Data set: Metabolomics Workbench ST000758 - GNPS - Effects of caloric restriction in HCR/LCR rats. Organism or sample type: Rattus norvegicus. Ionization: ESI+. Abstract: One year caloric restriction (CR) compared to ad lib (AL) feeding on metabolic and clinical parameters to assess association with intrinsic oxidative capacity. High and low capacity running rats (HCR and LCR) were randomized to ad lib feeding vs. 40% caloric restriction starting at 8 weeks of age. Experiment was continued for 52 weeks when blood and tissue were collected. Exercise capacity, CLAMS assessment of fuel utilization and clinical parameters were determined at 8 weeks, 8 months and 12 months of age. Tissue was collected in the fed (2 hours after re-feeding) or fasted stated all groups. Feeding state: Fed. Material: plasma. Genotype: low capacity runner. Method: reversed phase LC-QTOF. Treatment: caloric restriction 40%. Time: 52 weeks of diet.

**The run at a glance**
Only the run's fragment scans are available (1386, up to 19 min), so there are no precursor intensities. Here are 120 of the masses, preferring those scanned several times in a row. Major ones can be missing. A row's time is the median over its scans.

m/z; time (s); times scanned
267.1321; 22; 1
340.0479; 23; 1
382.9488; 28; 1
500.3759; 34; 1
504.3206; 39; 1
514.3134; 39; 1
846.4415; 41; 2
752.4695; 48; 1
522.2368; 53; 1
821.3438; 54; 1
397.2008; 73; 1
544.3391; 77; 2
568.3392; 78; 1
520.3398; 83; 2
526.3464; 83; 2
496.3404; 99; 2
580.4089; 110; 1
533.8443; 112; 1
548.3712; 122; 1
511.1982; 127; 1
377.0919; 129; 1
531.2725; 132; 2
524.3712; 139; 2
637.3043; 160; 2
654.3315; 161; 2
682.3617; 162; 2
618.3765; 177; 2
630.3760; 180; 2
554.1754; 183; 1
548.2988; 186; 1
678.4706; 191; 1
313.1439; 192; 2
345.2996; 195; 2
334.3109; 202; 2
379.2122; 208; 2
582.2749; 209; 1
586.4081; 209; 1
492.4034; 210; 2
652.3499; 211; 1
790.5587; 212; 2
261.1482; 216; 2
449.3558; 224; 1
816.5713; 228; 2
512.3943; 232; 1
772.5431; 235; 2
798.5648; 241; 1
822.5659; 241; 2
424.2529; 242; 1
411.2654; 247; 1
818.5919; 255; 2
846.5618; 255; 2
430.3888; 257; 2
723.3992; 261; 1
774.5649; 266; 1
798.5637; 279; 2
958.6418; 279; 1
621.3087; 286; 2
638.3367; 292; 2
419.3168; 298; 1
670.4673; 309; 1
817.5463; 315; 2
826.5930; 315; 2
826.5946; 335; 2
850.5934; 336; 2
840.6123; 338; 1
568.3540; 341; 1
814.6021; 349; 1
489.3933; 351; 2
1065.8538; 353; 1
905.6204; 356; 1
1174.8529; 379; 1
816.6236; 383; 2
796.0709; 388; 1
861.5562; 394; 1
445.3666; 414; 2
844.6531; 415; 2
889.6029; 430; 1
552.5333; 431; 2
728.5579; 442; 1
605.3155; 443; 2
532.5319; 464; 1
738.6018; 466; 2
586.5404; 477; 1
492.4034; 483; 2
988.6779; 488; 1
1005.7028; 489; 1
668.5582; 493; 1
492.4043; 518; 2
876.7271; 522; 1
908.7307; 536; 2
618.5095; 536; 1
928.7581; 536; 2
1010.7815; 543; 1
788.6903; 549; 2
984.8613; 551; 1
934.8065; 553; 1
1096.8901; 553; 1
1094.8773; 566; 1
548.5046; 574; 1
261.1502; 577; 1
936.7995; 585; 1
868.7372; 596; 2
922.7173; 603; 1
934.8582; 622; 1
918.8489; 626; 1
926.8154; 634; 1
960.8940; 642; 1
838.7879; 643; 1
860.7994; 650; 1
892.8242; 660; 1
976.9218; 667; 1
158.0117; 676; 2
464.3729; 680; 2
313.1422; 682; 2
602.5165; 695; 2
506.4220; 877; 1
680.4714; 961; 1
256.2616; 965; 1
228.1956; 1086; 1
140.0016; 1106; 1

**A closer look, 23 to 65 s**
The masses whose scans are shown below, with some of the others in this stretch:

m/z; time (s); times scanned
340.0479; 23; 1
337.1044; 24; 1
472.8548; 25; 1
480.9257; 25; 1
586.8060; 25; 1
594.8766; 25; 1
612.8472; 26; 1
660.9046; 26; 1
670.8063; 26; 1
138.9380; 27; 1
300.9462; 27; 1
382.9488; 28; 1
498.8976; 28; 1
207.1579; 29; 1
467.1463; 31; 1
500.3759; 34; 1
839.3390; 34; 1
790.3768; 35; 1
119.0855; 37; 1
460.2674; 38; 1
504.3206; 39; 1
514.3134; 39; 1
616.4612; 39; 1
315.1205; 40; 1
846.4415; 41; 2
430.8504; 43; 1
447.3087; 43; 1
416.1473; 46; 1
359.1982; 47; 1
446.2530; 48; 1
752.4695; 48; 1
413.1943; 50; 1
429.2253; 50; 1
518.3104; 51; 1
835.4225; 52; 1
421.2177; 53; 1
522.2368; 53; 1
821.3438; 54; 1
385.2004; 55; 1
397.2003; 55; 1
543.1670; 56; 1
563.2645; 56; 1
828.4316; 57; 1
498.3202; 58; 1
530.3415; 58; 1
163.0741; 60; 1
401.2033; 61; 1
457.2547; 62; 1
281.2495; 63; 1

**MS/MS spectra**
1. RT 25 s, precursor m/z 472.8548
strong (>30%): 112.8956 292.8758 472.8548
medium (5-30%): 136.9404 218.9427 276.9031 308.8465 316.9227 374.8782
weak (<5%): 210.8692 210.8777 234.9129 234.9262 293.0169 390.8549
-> Reads as inorganic or metal-containing ion. Estimated probability 0.80.

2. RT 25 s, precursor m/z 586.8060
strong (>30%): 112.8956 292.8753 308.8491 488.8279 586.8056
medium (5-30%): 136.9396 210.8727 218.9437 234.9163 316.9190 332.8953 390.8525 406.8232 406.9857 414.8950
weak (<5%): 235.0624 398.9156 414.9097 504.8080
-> Reads as inorganic or metal-containing ion. Estimated probability 0.80.

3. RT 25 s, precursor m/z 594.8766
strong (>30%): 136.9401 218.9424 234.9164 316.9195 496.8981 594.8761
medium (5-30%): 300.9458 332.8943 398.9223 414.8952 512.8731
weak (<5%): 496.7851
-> Reads as inorganic or metal-containing ion. Estimated probability 0.80.

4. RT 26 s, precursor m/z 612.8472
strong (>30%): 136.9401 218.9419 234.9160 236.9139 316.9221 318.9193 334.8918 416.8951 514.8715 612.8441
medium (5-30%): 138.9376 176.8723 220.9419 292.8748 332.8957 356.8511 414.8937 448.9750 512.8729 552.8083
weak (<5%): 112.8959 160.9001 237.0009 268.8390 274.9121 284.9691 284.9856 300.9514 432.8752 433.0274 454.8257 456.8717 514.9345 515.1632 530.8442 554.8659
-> Reads as inorganic or metal-containing ion. Estimated probability 0.80.

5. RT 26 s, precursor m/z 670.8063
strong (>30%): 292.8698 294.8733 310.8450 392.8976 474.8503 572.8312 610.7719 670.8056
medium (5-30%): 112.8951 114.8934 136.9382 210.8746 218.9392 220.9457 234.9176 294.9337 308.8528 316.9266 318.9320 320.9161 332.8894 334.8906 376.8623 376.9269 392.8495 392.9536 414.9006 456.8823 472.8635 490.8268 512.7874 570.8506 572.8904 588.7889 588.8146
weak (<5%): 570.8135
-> Reads as inorganic or metal-containing ion. Estimated probability 0.80.

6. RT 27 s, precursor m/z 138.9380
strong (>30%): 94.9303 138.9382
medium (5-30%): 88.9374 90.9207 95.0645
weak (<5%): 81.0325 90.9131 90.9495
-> Best ion formula, uncertain: C4HClNaS+.

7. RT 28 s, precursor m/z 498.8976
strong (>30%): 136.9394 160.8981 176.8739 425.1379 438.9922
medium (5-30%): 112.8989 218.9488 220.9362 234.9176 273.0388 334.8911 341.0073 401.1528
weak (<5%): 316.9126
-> Reads as salt cluster ion. A better scan would help confirm this. Estimated probability 0.71.

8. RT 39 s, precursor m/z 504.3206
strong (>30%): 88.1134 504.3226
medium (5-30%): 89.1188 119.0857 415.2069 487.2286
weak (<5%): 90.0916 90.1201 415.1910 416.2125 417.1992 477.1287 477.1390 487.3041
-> Fragments with one fitting formula: 119.0857 C9H11+, 90.0916 C4H12NO+. Formula: undetermined. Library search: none.

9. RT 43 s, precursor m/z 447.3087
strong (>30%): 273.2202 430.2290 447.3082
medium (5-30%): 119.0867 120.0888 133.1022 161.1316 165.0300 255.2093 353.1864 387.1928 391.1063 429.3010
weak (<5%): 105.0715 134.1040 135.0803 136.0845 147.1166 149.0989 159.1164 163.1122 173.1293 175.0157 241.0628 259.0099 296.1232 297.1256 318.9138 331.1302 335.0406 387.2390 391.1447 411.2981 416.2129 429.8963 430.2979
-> Losses from the precursor: H2O to 429.3010. Fragments with one fitting formula: 147.1166 C11H15+, 133.1022 C10H13+, 119.0867 C9H11+. Formula: undetermined. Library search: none.

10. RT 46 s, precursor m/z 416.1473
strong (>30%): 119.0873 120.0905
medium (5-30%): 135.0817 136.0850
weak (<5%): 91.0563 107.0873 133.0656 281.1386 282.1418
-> Best ion formula, uncertain: C23H23NNaO5+.

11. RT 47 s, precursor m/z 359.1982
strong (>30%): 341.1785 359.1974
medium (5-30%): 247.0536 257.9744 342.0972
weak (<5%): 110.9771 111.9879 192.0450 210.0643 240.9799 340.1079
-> Best ion formula, uncertain: C20H32KO3+. This ion alone may not settle the call.

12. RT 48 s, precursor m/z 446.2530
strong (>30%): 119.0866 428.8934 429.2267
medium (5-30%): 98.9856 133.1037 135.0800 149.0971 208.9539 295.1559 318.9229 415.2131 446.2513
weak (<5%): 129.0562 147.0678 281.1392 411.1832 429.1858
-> Losses from the precursor: NH3 to 429.2267. Fragments with one fitting formula: 149.0971 C10H13O+, 119.0866 C9H11+. Formula: undetermined. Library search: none.

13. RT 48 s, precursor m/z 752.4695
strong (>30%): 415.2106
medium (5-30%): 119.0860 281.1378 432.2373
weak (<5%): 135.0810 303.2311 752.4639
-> Fragments with one fitting formula: 119.0860 C9H11+. Ranked ion formulas (unconfirmed): C37H71NO12P+, score 0.38. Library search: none.

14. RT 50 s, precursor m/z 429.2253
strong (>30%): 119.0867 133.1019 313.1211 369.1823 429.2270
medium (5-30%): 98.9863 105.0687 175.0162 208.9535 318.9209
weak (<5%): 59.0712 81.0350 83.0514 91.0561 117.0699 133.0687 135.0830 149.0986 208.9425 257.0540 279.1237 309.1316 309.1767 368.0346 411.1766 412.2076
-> Fragments with one fitting formula: 133.1019 C10H13+, 119.0867 C9H11+. Formula: undetermined. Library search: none.

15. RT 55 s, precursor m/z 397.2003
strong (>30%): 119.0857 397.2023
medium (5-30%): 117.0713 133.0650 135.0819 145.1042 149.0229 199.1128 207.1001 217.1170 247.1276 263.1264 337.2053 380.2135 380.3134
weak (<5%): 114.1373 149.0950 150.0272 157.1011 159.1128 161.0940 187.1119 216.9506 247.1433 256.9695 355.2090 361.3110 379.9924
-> Best ion formula, uncertain: C24H29O5+. A better scan would help confirm this. Estimated probability 0.89.
Ranked candidates for C24H30O6 [M+H-H2O]+: Dimethyldibenzylidene sorbitol, Cc1ccc(C2OC3COC(c4ccc(C)c(C)c4)OC3C(C(O)CO)O2)cc1C (0.17); Cc1ccc(C)c(C2OC3COC(c4cc(C)ccc4C)OC3C(C(O)CO)O2)c1 (0.06); other (0.77)
Peak formulas, by exact mass: m/z 397.2023 C24H29O5+ (precursor); m/z 199.1128 C14H15O+; m/z 149.0229 C8H5O3+; m/z 135.0819 C9H11O+; m/z 133.0650 C9H9O+; m/z 119.0857 C9H11+; m/z 117.0713 C9H9+

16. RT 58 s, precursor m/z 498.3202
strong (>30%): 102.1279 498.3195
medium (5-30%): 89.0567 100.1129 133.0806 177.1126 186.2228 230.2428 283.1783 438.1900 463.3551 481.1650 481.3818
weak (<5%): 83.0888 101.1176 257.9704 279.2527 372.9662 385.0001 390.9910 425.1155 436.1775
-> Fragments with one fitting formula: 102.1279 C6H16N+, 100.1129 C6H14N+. Formula: undetermined. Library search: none.

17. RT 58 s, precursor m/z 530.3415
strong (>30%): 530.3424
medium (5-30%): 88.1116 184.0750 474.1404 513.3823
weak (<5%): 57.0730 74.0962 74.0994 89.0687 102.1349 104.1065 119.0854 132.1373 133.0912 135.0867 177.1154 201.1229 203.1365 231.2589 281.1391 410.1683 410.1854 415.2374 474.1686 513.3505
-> Fragments with one fitting formula: 119.0854 C9H11+, 104.1065 C5H14NO+, 88.1116 C5H14N+, 74.0962 C4H12N+. Often a marker: 104.1065 (choline); isomers are possible. Formula: undetermined. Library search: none.

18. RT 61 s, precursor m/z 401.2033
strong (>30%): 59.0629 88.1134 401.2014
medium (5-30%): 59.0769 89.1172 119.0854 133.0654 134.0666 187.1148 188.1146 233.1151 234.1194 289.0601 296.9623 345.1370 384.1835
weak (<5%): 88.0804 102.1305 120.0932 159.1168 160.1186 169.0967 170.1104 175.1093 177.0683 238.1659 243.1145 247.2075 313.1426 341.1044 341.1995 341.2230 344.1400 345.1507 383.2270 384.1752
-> Fragments with one fitting formula: 159.1168 C12H15+, 119.0854 C9H11+, 88.1134 C5H14N+. Formula: undetermined. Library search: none.

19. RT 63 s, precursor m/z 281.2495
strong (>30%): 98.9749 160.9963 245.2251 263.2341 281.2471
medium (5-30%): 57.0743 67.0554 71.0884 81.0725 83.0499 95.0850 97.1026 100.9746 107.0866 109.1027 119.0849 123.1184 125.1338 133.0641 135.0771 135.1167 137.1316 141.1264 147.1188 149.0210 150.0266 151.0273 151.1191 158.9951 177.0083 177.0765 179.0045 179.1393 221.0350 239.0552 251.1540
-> Fragments with one fitting formula: 125.1338 C9H17+, 107.0866 C8H11+, 83.0499 C5H7O+, 67.0554 C5H7+. Formula: undetermined. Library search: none.

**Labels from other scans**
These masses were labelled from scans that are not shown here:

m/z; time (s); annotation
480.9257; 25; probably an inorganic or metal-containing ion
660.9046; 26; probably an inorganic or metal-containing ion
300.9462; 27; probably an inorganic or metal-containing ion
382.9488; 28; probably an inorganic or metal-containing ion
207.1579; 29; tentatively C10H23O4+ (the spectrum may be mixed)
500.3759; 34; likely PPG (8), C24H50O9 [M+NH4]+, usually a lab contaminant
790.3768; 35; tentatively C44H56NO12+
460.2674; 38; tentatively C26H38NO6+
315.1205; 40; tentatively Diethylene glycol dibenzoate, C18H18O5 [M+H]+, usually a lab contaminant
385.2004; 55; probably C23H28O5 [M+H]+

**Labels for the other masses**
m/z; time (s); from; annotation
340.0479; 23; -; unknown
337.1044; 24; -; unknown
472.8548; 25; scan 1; probably an inorganic or metal-containing ion
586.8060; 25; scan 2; probably an inorganic or metal-containing ion
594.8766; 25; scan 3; probably an inorganic or metal-containing ion
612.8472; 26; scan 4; probably an inorganic or metal-containing ion
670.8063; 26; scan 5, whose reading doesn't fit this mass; unknown
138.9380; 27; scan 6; tentatively C4HClNaS+
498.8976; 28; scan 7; probably a salt cluster ion
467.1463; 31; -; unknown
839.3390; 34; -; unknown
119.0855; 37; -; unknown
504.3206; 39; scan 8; unknown
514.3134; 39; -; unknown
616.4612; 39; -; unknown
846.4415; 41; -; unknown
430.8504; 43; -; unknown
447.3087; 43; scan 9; unknown
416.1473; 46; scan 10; tentatively C23H23NNaO5+
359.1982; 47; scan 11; tentatively C20H32KO3+
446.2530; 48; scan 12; unknown
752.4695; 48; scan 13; unknown
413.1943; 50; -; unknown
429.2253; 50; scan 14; unknown
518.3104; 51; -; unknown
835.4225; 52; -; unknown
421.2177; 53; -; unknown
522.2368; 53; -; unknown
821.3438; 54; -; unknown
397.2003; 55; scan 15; tentatively C24H29O5+
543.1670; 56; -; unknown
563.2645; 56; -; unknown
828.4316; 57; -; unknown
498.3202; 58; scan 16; unknown
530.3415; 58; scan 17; unknown
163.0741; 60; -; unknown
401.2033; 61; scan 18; unknown
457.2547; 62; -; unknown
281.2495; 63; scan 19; unknown